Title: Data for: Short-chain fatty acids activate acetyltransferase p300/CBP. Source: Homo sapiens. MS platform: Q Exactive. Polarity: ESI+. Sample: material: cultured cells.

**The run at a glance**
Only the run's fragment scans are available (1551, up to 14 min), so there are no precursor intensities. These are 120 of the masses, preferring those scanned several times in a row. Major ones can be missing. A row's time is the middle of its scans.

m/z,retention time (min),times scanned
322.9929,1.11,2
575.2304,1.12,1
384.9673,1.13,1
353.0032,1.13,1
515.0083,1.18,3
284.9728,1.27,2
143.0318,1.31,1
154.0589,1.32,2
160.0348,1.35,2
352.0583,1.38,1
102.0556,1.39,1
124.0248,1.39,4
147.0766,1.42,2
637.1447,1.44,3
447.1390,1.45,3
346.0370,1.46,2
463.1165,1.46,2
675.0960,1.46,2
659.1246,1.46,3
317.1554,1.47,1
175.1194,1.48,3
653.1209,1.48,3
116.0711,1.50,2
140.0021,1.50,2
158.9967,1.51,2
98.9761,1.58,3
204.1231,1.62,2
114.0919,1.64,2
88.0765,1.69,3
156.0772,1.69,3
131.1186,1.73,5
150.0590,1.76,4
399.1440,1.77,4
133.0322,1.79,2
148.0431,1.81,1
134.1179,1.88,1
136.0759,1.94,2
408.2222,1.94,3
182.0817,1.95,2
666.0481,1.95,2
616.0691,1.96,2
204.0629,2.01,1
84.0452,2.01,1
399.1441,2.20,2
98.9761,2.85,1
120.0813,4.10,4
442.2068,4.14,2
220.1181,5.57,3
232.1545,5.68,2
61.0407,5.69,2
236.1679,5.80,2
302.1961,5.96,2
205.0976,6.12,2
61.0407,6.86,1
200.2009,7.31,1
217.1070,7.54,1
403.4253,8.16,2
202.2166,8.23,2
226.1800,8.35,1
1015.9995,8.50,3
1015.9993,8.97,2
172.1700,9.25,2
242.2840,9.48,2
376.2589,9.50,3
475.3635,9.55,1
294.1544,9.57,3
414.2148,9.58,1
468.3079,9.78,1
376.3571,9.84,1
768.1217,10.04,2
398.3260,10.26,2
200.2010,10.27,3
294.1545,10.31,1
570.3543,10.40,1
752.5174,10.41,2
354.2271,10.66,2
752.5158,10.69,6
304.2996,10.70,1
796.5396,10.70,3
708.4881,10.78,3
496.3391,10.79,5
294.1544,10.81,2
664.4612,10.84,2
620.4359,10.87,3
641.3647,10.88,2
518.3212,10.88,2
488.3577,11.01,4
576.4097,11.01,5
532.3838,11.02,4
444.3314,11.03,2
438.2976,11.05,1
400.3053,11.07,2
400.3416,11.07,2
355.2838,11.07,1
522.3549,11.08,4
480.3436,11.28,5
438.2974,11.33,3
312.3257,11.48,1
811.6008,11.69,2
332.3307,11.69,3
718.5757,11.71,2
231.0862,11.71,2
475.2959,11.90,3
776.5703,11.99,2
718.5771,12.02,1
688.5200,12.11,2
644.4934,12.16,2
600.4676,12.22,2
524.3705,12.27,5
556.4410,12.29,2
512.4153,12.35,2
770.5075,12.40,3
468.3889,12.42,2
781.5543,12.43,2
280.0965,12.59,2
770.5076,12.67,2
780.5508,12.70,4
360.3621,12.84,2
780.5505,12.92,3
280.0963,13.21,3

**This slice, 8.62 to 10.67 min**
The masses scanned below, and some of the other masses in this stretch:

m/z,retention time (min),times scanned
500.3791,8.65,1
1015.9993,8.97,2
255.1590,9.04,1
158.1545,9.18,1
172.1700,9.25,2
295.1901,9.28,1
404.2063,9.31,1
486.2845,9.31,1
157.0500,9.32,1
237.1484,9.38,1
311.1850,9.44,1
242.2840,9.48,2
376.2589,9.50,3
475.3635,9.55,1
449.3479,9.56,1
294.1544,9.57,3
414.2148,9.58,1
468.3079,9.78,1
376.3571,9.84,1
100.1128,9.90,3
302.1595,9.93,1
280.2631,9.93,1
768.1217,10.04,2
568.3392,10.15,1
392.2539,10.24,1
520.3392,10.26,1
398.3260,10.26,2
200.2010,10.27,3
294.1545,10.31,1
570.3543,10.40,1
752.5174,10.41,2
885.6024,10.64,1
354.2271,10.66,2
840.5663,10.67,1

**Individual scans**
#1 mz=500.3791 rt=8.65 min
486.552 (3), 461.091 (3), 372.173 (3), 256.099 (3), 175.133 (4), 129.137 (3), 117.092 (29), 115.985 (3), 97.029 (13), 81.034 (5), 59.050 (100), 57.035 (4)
[M+NH4]+ of C24H50O9, probably PPG (8), CC(O)COC(C)COC(C)COC(C)COC(C)COC(C)COC(C)COC(C)CO. Class: Organooxygen compounds.
Annotated peaks: 57.035 = C3H5O+; 59.050 = C3H7O+; 81.034 = C5H5O+; 97.029 = C5H5O2+; 117.092 = C6H13O2+; 175.133 = C9H19O3+
Structure candidates for C24H50O9 [M+NH4]+, most likely first: 0.70 PPG (8), CC(O)COC(C)COC(C)COC(C)COC(C)COC(C)COC(C)COC(C)CO; 0.06 CC(O)COC(C)COC(C)COC(C)COCC(C)OCC(C)OCC(C)OCC(C)O; 0.24 something else

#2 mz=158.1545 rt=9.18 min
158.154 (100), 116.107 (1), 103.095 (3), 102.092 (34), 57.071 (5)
Likely formula C9H19NO ([M+H]+, ion C9H20NO+).
Annotated peaks: 57.071 = C4H9+ loss of C5H11NO; 102.092 = C5H12NO+ loss of C4H8; 158.154 = C9H20NO+ (precursor)

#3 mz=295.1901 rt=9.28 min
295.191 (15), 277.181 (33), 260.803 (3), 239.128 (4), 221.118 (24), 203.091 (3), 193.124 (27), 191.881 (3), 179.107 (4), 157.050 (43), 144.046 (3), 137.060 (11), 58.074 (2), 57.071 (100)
Likely formula C17H26O4 ([M+H]+, ion C17H27O4+).
Annotated peaks: 57.071 = C4H9+; 137.060 = C8H9O2+ loss of C9H18O2; 157.050 = C7H9O4+ loss of C10H18; 179.107 = C11H15O2+ loss of C6H12O2; 193.124 = C12H17O2+ loss of C5H10O2; 221.118 = C13H17O3+ loss of C4H10O; 239.128 = C13H19O4+ loss of C4H8; 277.181 = C17H25O3+ loss of H2O; 295.191 = C17H27O4+ (precursor)

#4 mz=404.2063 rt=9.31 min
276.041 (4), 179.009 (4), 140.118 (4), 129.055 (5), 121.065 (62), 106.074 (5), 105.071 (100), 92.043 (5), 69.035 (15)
Likely formula C22H26O6 ([M+NH4]+, ion C22H30NO6+).
Annotated peaks: 69.035 = C4H5O+; 105.071 = C8H9+; 121.065 = C8H9O+; 129.055 = C6H9O3+
Structure candidates for C22H26O6 [M+NH4]+, most likely first: 0.47 Cc1ccc(C2OC3COC(c4ccc(C)cc4)OC3C(C(O)CO)O2)cc1; 0.09 Cc1ccc(C2OCC(C(O)C(O)C3COC(c4ccc(C)cc4)O3)O2)cc1; 0.04 Cc1ccccc1C1OC2COC(c3ccccc3C)OC2C(C(O)CO)O1; 0.03 Cc1ccc(C2OCC(C3OC(c4ccc(C)cc4)OC3C(O)CO)O2)cc1; 0.37 something else

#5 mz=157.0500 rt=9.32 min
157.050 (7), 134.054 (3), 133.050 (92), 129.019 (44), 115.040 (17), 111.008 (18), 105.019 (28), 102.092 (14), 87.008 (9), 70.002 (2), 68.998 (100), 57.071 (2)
Ion formula C7H9O4+; adduct and structure open.
Annotated peaks: 68.998 = C3HO2+ loss of C4H8O2; 87.008 = C3H3O3+ loss of C4H6O; 105.019 = C3H5O4+ loss of C4H4; 111.008 = C5H3O3+ loss of C2H6O; 115.040 = C5H7O3+ loss of C2H2O; 129.019 = C5H5O4+ loss of C2H4; 157.050 = C7H9O4+ (precursor)

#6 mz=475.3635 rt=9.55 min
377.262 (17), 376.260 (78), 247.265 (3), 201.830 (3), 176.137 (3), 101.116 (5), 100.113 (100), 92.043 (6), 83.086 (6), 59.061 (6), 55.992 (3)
By mass alone: 100.113 C6H14N+, 83.086 C6H11+, 59.061 C2H7N2+. No formula scored well. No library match.

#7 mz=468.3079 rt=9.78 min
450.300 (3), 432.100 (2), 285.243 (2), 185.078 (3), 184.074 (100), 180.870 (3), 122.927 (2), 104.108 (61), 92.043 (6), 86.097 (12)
Level 3: LPC 14:0 | C22H46NO7P | [M+H]+.
Annotated peaks: 86.097 = C5H12N+; 104.108 = C5H14NO+; 184.074 = C5H15NO4P+

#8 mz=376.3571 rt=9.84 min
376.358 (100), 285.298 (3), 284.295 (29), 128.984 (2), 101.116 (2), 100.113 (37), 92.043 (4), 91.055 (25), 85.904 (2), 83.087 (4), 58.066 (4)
Likely formula C25H46NO ([M]+, ion C25H46NO+). Class: Benzene and substituted derivatives.
Annotated peaks: 58.066 = C3H8N+; 83.087 = C6H11+; 91.055 = C7H7+; 100.113 = C6H14N+; 284.295 = C18H38NO+ loss of C7H8; 376.358 = C25H46NO+ (precursor)
Structure candidates for C25H46NO [M]+, most likely first: 0.15 C[N+](C)(CCCCCCCCCCCCCCCCO)Cc1ccccc1 (in silico); 0.85 something else

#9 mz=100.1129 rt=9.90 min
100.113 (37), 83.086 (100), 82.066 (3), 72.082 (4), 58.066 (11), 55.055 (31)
[M+H]+ of C6H13N, probably Cyclohexylamine, NC1CCCCC1. Class: Organonitrogen compounds.
Annotated peaks: 55.055 = C4H7+ loss of C2H7N; 58.066 = C3H8N+ loss of C3H6; 72.082 = C4H10N+ loss of C2H4; 83.086 = C6H11+ loss of NH3; 100.113 = C6H14N+ (precursor)
Structure candidates for C6H13N [M+H]+, most likely first: 0.72 Cyclohexylamine, NC1CCCCC1; 0.28 something else

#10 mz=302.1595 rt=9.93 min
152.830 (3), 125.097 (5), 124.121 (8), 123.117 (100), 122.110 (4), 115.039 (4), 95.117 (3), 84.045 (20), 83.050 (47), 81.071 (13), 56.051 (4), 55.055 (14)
Ion formula C14H24NO6+; adduct and structure open.
Annotated peaks: 55.055 = C4H7+; 81.071 = C6H9+; 83.050 = C5H7O+; 84.045 = C4H6NO+; 123.117 = C9H15+ loss of C5H9NO6; 125.097 = C8H13O+ loss of C6H11NO5

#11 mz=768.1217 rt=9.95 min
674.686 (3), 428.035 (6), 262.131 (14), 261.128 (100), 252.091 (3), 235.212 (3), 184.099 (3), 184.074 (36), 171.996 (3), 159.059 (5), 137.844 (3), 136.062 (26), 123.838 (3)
Tentatively Coenzyme a, CC(C)(COP(=O)(O)OP(=O)(O)OCC1OC(n2cnc3c(N)ncnc32)C(O)C1OP(=O)(O)O)C(O)C(=O)NCCC(=O)NCCS (C21H36N7O16P3S, [M+H]+). Class: Purine nucleotides.
Annotated peaks: 136.062 = C5H6N5+; 184.074 = C5H15NO4P+
Structure candidates for C21H36N7O16P3S [M+H]+, most likely first: 0.68 Coenzyme a, CC(C)(COP(=O)(O)OP(=O)(O)OCC1OC(n2cnc3c(N)ncnc32)C(O)C1OP(=O)(O)O)C(O)C(=O)NCCC(=O)NCCS; 0.04 CC(C)(COP(=O)(O)OP(=O)(O)OCC1OC(n2cnc3c(N)ncnc32)C(OP(=O)(O)O)C1O)C(O)C(=O)NCCC(=O)NCCS; 0.28 something else

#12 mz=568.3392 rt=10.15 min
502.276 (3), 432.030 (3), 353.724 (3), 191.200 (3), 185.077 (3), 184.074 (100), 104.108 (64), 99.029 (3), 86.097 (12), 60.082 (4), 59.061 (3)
[M+H]+ of LPC 22:6, C30H50NO7P (rule-based lipid annotation).
Annotated peaks: 86.097 = C5H12N+; 104.108 = C5H14NO+; 184.074 = C5H15NO4P+

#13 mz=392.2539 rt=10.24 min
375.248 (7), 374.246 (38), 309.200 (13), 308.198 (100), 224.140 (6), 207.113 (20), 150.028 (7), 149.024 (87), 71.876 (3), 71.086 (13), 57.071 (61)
Likely formula C21H33N3O4 ([M+H]+, ion C21H34N3O4+).
Annotated peaks: 57.071 = C4H9+; 71.086 = C5H11+; 149.024 = C8H5O3+; 207.113 = C11H15N2O2+ loss of C10H19NO2; 224.140 = C11H18N3O2+ loss of C10H16O2; 308.198 = C16H26N3O3+ loss of C5H8O; 374.246 = C21H32N3O3+ loss of H2O
Structure candidates for C21H33N3O4 [M+H]+, most likely first: 0.19 CC(C)(C)C(=O)Nc1cc(NC(=O)C(C)(C)C)c(O)c(NC(=O)C(C)(C)C)c1 (in silico); 0.81 something else

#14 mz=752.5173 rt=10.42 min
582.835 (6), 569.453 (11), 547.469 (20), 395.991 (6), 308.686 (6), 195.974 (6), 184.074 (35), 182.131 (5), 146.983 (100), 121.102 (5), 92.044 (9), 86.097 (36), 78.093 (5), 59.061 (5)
Likely formula C40H76NO8P ([M+Na]+, ion C40H76NNaO8P+). Class: Glycerophospholipids. This scan alone may not settle the call.
Annotated peaks: 86.097 = C5H12N+; 121.102 = C9H13+; 146.983 = C2H5NaO4P+

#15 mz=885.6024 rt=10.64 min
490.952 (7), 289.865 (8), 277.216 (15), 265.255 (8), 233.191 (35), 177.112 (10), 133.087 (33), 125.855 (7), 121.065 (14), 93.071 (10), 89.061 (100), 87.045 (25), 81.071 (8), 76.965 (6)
Likely formula C44H82O16 ([M+NH4]+, ion C44H86NO16+). What was isolated is the M+1 isotope of that ion.

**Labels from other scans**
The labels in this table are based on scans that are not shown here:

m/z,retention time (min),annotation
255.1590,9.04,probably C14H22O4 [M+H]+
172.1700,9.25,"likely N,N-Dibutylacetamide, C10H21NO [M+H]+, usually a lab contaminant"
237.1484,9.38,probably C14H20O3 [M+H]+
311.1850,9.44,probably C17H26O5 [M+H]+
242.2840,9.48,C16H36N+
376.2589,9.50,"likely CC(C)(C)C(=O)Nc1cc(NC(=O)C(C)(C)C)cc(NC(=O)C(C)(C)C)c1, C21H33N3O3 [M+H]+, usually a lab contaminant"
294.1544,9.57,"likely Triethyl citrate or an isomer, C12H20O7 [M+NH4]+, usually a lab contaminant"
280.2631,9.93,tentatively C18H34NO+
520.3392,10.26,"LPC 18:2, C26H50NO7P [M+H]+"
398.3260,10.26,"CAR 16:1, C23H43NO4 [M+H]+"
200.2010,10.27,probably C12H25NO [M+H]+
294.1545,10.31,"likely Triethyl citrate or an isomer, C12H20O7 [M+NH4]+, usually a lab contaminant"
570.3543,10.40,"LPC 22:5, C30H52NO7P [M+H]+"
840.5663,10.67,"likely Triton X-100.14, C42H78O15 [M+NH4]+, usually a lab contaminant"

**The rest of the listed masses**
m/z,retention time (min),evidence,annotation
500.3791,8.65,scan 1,"likely PPG (8), C24H50O9 [M+NH4]+, usually a lab contaminant"
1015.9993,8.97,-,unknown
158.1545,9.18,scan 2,probably C9H19NO [M+H]+
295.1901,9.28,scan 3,probably C17H26O4 [M+H]+
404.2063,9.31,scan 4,probably C22H26O6 [M+NH4]+
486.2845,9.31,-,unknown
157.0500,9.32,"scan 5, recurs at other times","C7H9O4+ (perhaps background, or a peak's tail)"
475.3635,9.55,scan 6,unknown
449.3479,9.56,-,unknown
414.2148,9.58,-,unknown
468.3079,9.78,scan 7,"LPC 14:0, C22H46NO7P [M+H]+"
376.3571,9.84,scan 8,probably C25H46NO [M]+
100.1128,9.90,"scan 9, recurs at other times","likely Cyclohexylamine, C6H13N [M+H]+, usually a lab contaminant (perhaps background, or a peak's tail)"
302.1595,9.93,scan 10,C14H24NO6+
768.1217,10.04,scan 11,"tentatively Coenzyme a, C21H36N7O16P3S [M+H]+"
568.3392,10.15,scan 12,"LPC 22:6, C30H50NO7P [M+H]+"
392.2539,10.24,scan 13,probably C21H33N3O4 [M+H]+
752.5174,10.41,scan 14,"probably C40H76NO8P [M+Na]+, in a PEG-type series, so probably a contaminant"
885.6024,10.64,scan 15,perhaps an isotope peak of C44H86NO16+
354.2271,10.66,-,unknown